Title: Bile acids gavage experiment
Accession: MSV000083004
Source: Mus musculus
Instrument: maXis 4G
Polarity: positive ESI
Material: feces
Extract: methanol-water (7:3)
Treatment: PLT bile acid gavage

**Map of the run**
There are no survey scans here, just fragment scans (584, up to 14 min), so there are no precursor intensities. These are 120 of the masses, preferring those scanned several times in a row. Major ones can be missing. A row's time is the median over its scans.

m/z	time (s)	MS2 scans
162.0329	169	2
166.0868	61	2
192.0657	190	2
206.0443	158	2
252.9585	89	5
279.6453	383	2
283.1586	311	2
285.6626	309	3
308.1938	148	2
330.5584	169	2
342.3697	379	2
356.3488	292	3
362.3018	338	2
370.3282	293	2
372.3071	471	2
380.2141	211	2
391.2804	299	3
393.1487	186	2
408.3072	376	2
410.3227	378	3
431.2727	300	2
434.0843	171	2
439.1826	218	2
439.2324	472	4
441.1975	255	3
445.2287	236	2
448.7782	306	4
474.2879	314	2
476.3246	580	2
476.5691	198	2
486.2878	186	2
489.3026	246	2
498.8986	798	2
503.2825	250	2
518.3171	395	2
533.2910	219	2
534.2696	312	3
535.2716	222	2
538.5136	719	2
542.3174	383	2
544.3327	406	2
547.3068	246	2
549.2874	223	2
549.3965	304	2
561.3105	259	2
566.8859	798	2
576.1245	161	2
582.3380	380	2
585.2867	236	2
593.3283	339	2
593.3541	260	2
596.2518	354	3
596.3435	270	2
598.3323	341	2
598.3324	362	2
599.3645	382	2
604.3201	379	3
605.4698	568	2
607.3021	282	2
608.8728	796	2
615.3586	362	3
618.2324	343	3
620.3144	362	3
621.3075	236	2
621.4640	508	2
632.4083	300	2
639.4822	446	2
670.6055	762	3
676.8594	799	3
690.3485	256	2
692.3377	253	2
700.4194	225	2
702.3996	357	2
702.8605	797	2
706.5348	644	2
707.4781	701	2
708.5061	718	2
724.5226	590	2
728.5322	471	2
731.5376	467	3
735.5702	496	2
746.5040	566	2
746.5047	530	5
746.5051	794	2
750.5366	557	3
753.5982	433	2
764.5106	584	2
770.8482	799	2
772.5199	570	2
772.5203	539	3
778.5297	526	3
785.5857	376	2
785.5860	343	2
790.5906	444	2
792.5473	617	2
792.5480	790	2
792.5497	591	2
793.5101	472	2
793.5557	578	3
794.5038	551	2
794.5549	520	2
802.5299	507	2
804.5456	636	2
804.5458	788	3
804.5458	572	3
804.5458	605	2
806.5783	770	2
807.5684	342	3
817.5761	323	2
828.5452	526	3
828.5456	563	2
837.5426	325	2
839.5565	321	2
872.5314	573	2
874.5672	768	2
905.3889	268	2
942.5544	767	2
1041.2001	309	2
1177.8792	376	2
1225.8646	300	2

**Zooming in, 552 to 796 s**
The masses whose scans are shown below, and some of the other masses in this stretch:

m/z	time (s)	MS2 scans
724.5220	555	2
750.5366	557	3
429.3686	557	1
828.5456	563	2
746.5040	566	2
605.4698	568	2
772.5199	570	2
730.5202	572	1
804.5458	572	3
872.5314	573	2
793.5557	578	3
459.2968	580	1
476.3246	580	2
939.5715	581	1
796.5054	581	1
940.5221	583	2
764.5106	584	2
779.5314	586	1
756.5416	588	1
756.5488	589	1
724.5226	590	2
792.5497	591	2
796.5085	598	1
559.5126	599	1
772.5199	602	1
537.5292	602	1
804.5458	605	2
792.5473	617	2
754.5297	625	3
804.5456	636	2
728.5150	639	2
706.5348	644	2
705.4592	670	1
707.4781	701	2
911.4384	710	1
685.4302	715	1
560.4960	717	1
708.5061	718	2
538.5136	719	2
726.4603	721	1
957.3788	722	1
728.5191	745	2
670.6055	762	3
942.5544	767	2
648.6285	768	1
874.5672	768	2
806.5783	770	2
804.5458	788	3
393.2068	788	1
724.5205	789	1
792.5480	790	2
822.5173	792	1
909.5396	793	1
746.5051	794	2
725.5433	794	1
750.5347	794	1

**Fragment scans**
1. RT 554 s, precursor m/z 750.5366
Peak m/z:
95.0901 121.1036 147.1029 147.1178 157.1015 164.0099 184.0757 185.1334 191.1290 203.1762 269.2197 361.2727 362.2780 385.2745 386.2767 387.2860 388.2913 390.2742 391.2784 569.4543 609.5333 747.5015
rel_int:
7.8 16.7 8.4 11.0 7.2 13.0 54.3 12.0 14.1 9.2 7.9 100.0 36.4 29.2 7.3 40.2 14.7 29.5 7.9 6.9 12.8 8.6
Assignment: Composition C43H77NO7P+; not identified further. Estimated probability 0.99.
Peak formulas, by exact mass: 147.1029: C7H15O3+; 147.1178: C11H15+; 157.1015: C12H13+; 164.0099: C4H7NO4P+; 184.0757: C12H10NO+; 185.1334: C14H17+; 191.1290: C9H19O4+; 361.2727: C23H37O3+; 390.2742: C24H38O4+•

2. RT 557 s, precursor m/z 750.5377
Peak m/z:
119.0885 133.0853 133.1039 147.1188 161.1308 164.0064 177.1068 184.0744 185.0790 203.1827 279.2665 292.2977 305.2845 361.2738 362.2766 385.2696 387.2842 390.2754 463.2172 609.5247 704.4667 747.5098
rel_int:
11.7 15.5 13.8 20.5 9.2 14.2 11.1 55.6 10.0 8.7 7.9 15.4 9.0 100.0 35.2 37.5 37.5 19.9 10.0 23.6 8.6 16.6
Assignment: Composition C43H77NO7P+; not identified further. Estimated probability 0.99.
Peak formulas, by exact mass: 184.0744: C5H15NO4P+; 279.2665: C19H35O+; 305.2845: C21H37O+; 361.2738: C23H37O3+; 385.2696: C18H42O6P+; 390.2754: C20H41NO4P+; 609.5247: C41H69O3+ (loss of C2H8NO4P)

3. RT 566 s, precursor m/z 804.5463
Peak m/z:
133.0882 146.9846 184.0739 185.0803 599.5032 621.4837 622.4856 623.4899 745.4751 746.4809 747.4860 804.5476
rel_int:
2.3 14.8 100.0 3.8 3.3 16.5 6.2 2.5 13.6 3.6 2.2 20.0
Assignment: Composition C44H80NNaO8P+; not identified further. Estimated probability 0.98.
Peak formulas, by exact mass: 146.9846: C4H4O4P+; 745.4751: C41H71NaO8P+ (loss of C3H9N)

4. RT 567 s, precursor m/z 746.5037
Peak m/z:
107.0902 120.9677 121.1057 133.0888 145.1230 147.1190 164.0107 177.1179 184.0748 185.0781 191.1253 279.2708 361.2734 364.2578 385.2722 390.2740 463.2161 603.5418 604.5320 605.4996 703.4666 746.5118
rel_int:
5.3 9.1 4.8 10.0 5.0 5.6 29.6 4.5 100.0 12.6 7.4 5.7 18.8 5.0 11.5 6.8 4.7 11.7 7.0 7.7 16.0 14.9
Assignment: Ion formula probably C43H73NO7P+. This scan alone may not settle the call. Estimated probability 0.69.
Peak formulas, by exact mass: 120.9677: C2H2O4P+; 145.1230: C8H17O2+; 164.0107: C4H7NO4P+; 279.2708: C19H35O+; 361.2734: C23H37O3+; 603.5418: C42H69NO+•; 604.5320: C38H70NO4+ (loss of C5H3O3P); 703.4666: C41H68O7P+ (loss of C2H5N); 746.5118: C43H73NO7P+ precursor

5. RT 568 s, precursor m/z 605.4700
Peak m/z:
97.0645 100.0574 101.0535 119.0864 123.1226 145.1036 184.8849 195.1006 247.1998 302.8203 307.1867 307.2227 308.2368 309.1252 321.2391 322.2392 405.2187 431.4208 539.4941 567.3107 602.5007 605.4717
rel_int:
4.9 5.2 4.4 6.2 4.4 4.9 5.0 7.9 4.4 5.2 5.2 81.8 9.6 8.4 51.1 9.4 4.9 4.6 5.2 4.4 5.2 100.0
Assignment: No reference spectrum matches. Candidate ion formulas, none certain: C32H65N2O8+ 0.11. Small ions: 119.0864 C9H11+.

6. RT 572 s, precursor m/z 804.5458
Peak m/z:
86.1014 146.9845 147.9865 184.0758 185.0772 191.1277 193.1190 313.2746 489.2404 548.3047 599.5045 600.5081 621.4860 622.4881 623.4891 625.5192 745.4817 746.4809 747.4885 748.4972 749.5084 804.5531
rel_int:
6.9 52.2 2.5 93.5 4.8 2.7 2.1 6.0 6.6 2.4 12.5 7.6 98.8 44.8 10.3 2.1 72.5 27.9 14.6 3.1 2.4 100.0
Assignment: Composition C44H80NNaO8P+; not identified further. Estimated probability 0.98.
Peak formulas, by exact mass: 146.9845: C4H4O4P+; 184.0758: C12H10NO+; 313.2746: C19H37O3+; 489.2404: C25H39NaO6P+; 745.4817: C41H71NaO8P+ (loss of C3H9N)

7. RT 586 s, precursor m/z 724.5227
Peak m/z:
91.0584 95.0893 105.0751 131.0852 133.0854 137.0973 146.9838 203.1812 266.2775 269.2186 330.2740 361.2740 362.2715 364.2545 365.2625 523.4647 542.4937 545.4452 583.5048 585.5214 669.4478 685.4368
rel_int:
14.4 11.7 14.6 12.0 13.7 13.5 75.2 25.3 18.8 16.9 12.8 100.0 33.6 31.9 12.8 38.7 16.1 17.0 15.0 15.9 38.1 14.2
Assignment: Composition C41H75NO7P+; not identified further. Estimated probability 0.99.
Peak formulas, by exact mass: 131.0852: C10H11+; 137.0973: C9H13O+; 146.9838: C4H4O4P+; 203.1812: C15H23+; 361.2740: C23H37O3+; 362.2715: C22H36NO3+; 542.4937: C36H64NO2+ (loss of C5H11O5P)

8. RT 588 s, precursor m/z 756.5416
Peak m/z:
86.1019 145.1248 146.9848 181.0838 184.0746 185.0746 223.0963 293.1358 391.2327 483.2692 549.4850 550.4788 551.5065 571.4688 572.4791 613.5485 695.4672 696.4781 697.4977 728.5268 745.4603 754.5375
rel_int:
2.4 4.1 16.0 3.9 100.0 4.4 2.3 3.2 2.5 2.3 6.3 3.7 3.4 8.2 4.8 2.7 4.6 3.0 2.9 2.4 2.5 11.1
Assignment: Likely the lipid PC 34:3 (C42H78NO8P, [M+H]+). Estimated probability 0.90.
Peak formulas, by exact mass: 146.9848: C4H4O4P+; 549.4850: C35H65O4+; 571.4688: C37H63O4+

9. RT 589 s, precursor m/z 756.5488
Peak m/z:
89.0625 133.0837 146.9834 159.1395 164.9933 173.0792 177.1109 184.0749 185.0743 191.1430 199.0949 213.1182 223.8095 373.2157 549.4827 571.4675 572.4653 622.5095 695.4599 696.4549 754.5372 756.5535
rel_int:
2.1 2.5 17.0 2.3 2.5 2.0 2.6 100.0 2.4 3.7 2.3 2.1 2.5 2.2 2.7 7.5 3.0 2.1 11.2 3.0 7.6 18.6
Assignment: C42H79NO8P+; most likely C42H78NO8P as [M+H]+. No structure assigned. Estimated probability 0.82.
Peak formulas, by exact mass: 146.9834: C4H4O4P+; 756.5535: C42H79NO8P+ precursor

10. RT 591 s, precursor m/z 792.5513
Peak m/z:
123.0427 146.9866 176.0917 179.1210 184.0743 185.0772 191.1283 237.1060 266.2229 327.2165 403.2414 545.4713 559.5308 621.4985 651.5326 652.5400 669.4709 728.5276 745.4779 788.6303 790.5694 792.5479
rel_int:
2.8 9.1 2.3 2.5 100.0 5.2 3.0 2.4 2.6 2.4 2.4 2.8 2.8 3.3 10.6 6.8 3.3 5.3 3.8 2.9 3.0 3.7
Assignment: Ion formula probably C45H79NO8P+. Estimated probability 0.74.
Peak formulas, by exact mass: 184.0743: C5H15NO4P+; 728.5276: C40H75NO8P+ (loss of C5H4); 792.5479: C45H79NO8P+ precursor

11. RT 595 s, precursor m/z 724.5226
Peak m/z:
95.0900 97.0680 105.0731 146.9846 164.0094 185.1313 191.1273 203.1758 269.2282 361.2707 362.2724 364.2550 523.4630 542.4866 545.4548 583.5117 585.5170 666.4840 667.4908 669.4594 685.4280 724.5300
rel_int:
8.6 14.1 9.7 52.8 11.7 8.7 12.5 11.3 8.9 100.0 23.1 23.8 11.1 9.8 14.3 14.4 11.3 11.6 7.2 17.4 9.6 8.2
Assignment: Composition C41H75NO7P+; not identified further.

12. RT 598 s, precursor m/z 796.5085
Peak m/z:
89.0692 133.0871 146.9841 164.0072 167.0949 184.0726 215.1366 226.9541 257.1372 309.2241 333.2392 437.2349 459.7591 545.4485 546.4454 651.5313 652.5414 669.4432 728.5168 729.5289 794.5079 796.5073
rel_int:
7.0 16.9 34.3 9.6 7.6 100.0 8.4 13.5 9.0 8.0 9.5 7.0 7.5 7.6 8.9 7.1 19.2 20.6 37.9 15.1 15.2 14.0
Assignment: Ion formula probably C43H75NO10P+. Estimated probability 0.51.
Peak formulas, by exact mass: 146.9841: C4H4O4P+; 184.0726: C5H15NO4P+; 257.1372: C13H21O5+; 309.2241: C22H29O+; 437.2349: C27H33O5+; 796.5073: C43H75NO10P+ precursor

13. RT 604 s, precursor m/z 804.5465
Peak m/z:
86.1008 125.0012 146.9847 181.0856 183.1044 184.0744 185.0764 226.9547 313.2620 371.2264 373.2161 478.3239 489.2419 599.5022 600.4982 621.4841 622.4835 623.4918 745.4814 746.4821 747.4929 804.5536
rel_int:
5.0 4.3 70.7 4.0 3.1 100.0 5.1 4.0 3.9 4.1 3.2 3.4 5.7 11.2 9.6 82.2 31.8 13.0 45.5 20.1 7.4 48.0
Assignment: Composition C44H80NNaO8P+; not identified further. Estimated probability 0.98.
Peak formulas, by exact mass: 146.9847: C4H4O4P+; 489.2419: C25H39NaO6P+; 745.4814: C41H71NaO8P+ (loss of C3H9N); 747.4929: C41H73NaO8P+ (loss of C3H7N); 804.5536: C44H80NNaO8P+ precursor

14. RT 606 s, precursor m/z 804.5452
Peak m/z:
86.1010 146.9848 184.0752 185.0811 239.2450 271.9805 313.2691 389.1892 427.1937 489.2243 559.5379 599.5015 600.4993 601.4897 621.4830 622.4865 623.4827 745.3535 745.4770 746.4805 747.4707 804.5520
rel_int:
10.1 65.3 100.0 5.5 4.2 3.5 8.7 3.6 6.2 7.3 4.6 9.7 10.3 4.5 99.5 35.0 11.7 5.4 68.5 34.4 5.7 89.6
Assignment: Composition C44H80NNaO8P+; not identified further. Estimated probability 0.98.
Peak formulas, by exact mass: 146.9848: C4H4O4P+; 184.0752: C12H10NO+; 745.4770: C41H71NaO8P+ (loss of C3H9N); 804.5520: C44H80NNaO8P+ precursor

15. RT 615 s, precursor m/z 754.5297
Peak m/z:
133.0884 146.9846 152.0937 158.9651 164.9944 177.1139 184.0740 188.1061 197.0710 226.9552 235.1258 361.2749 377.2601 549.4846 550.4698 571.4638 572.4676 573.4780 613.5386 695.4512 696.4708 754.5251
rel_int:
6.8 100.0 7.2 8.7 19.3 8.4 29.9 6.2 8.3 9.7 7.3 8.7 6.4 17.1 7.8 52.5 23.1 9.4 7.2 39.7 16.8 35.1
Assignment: Ion formula probably C40H78NNaO8P+. Estimated probability 0.56.
Peak formulas, by exact mass: 146.9846: C4H4O4P+; 361.2749: C23H37O3+

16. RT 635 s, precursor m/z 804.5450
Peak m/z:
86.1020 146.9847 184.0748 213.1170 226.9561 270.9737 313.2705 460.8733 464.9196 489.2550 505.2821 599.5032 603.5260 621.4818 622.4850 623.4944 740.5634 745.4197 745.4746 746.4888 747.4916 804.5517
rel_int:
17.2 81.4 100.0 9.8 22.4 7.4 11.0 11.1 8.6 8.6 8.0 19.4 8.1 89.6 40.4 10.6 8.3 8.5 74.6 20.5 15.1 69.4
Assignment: Composition C44H80NNaO8P+; not identified further. Estimated probability 0.98.
Peak formulas, by exact mass: 146.9847: C4H4O4P+; 745.4746: C41H71NaO8P+ (loss of C3H9N); 746.4888: C41H72NaO8P+•; 747.4916: C41H73NaO8P+ (loss of C3H7N); 804.5517: C44H80NNaO8P+ precursor

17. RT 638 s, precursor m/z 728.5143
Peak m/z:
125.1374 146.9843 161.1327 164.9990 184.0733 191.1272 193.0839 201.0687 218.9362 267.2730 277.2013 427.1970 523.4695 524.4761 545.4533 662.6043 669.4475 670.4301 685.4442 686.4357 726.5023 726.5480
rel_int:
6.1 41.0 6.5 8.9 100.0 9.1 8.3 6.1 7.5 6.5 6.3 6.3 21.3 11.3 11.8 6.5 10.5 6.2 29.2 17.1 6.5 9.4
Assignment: A weak lead: PC 32:3, C40H74NO8P, [M+H]+. This scan alone may not settle the call. Estimated probability 0.68.
Peak formulas, by exact mass: 146.9843: C4H4O4P+; 161.1327: C12H17+; 184.0733: C5H15NO4P+; 191.1272: C9H19O4+; 277.2013: C14H29O5+; 523.4695: C33H63O4+; 669.4475: C37H66O8P+ (loss of C3H9N)

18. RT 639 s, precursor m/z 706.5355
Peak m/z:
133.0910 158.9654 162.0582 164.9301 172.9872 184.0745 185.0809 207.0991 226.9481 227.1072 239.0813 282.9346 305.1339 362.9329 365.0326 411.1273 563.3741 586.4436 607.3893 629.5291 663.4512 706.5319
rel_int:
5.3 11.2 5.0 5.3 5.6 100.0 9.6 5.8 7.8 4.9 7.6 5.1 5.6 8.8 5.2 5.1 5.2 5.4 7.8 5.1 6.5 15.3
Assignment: Fragments are those of a phosphatidylcholine. Mass fits PC 30:0, C38H76NO8P, as [M+H]+.
Peak formulas, by exact mass: 184.0745: C5H15NO4P+; 185.0809: C9H13O4+; 227.1072: C15H15O2+; 563.3741: C29H56O8P+ (loss of C9H21N); 586.4436: C29H65NO8P+ (loss of C9H12); 629.5291: C37H74O5P+ (loss of CH3NO3); 706.5319: C38H77NO8P+ precursor

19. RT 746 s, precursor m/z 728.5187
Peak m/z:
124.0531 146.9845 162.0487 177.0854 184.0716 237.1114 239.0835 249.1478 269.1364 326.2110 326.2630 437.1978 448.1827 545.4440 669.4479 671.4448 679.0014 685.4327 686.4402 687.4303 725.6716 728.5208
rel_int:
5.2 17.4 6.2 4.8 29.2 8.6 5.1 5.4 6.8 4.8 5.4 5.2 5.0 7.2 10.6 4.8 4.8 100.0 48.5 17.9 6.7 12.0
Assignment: Ion formula probably C40H75NO8P+. Much of the strong signal is not assigned to this ion.

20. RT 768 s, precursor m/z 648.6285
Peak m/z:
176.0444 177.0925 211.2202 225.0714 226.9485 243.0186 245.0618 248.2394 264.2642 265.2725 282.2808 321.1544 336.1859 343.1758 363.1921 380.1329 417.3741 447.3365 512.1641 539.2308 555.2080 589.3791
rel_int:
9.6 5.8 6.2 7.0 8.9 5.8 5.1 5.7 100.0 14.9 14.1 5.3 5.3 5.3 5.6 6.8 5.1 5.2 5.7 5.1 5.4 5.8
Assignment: Ion formula probably C42H82NO3+. Much of the strong signal is not assigned to this ion.

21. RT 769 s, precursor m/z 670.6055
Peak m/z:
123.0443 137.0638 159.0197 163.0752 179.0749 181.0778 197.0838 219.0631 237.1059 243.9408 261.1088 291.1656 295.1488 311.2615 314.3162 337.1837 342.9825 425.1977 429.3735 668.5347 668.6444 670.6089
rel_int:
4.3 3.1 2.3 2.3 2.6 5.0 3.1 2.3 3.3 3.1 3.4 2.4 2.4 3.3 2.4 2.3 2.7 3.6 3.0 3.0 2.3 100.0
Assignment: Ion formula probably C42H81NNaO3+. This ion alone may not settle the call.

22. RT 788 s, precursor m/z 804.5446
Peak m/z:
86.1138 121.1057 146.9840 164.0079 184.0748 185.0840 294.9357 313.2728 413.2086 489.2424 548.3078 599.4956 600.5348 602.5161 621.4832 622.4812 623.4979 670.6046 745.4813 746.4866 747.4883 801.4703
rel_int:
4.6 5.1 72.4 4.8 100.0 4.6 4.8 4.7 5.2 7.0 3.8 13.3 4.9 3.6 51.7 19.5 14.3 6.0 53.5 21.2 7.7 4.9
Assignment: Composition C44H80NNaO8P+; not identified further. Estimated probability 0.98.
Peak formulas, by exact mass: 146.9840: C4H4O4P+; 164.0079: C2H8NNaO4P+; 313.2728: C19H37O3+; 745.4813: C41H71NaO8P+ (loss of C3H9N)

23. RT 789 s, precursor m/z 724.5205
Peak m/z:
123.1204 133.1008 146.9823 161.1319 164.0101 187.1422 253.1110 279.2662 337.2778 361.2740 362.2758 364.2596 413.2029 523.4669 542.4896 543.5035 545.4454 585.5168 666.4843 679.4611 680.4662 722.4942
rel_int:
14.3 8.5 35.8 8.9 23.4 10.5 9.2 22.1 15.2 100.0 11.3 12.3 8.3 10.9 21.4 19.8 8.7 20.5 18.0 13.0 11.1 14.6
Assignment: A weak lead: PE O-36:5, C41H74NO7P, [M+H]+. Estimated probability 0.70.
Peak formulas, by exact mass: 133.1008: C10H13+; 161.1319: C12H17+; 164.0101: C4H7NO4P+; 337.2778: C24H35N+•; 361.2740: C23H37O3+; 364.2596: C18H39NO4P+; 666.4843: C38H69NO6P+ (loss of C3H6O); 680.4662: C38H67NO7P+ (loss of C3H8)

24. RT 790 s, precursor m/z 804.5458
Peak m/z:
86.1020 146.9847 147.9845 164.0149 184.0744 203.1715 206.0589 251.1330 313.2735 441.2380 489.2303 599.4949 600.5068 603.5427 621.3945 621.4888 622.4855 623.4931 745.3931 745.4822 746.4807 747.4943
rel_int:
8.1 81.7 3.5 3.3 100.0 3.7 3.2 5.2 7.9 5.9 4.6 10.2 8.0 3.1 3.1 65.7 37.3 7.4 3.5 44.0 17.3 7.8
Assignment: Composition C44H80NNaO8P+; not identified further. Estimated probability 0.98. Class: Glycerophospholipids.
Peak formulas, by exact mass: 146.9847: C4H4O4P+; 313.2735: C19H37O3+; 600.5068: C33H72NNaO4P+; 745.4822: C41H71NaO8P+ (loss of C3H9N); 747.4943: C41H73NaO8P+ (loss of C3H7N)

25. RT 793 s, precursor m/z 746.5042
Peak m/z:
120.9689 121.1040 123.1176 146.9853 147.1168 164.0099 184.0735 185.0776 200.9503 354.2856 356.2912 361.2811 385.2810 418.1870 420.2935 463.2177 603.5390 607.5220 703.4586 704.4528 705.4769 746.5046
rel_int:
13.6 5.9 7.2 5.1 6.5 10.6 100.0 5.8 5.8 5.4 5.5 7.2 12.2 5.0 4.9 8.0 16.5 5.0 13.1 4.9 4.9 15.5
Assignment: Comes out with scan 23, and the two masses fit one molecule, C41H74NO7P, as [M+H]+ there and [M+Na]+ here. So this ion is probably C41H74NNaO7P+.
Peak formulas, by exact mass: 120.9689: C2H2O4P+; 123.1176: C9H15+; 146.9853: C4H4O4P+; 147.1168: C11H15+; 356.2912: C22H39NNaO+; 603.5390: C39H71O4+ (loss of C2H3NNaO3P); 703.4586: C38H67NNaO7P+•; 746.5046: C41H74NNaO7P+ precursor

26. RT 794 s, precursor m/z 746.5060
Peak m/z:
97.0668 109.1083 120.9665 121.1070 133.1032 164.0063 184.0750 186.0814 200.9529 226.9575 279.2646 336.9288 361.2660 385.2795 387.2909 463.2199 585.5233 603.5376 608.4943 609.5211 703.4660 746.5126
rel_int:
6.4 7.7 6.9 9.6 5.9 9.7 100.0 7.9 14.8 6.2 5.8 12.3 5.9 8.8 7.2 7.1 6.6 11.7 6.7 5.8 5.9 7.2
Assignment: Appears at about the same time as scan 23, and the two masses fit one molecule, C41H74NO7P, as [M+H]+ there and [M+Na]+ here. Without that clue: Ion formula probably C43H73NO7P+. Estimated probability 0.74.
Peak formulas, by exact mass: 387.2909: C25H39O3+; 585.5233: C39H69O3+ (loss of C4H4NO4P); 603.5376: C39H71O4+ (loss of C4H2NO3P); 703.4660: C41H68O7P+ (loss of C2H5N); 746.5126: C43H73NO7P+ precursor

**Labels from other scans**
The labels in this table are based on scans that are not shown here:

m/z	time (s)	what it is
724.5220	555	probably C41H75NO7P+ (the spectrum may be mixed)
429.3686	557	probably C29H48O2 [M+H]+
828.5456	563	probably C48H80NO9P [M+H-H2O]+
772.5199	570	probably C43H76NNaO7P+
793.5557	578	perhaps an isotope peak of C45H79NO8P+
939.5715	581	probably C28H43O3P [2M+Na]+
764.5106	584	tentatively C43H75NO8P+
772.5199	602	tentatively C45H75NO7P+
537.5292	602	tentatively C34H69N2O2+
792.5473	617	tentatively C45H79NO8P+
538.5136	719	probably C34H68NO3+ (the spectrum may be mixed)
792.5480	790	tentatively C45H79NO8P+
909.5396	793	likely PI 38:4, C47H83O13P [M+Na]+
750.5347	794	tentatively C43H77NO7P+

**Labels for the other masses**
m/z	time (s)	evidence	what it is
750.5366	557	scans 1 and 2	C43H77NO7P+
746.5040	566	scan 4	tentatively C43H73NO7P+
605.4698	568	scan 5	not assigned
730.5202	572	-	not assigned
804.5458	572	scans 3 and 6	C44H80NNaO8P+
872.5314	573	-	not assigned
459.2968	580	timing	probably [M+H]+ of the molecule that gives 939.5715 (C28H43O3P)
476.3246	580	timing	probably [M+NH4]+ of the molecule that gives 939.5715 (C28H43O3P)
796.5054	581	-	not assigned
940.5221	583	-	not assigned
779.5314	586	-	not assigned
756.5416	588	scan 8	likely PC 34:3, C42H78NO8P [M+H]+
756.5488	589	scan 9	probably C42H78NO8P [M+H]+
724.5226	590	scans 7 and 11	C41H75NO7P+
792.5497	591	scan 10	tentatively C45H79NO8P+
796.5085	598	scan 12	tentatively C43H75NO10P+
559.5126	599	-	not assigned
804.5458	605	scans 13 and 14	C44H80NNaO8P+
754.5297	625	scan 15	tentatively C40H78NNaO8P+
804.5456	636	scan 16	C44H80NNaO8P+
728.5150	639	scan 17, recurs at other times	tentatively PC 32:3, C40H74NO8P [M+H]+ (perhaps background, or a peak's tail)
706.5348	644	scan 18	PC 30:0, C38H76NO8P [M+H]+
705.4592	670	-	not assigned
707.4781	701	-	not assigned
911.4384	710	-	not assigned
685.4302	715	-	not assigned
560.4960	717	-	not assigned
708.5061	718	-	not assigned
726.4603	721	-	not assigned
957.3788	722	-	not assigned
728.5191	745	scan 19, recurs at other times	tentatively C40H75NO8P+ (the spectrum may be mixed) (perhaps background, or a peak's tail)
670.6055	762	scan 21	tentatively C42H81NNaO3+
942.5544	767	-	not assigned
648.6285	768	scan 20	tentatively C42H82NO3+ (the spectrum may be mixed)
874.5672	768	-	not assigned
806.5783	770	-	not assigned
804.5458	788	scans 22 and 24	C44H80NNaO8P+
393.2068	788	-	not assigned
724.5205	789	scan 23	tentatively PE O-36:5, C41H74NO7P [M+H]+
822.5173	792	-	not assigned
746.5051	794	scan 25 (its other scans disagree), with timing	probably [M+Na]+ of the molecule that gives 724.5205 (tentatively PE O-36:5)
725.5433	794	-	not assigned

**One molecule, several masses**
- At 581 s, 3 masses probably come from one molecule, C28H43O3P: 939.5715 [2M+Na]+, 459.2968 [M+H]+ and 476.3246 [M+NH4]+.
- At 789 s, 2 masses probably come from one molecule, tentatively PE O-36:5 (C41H74NO7P): 724.5205 [M+H]+ and 746.5051 [M+Na]+.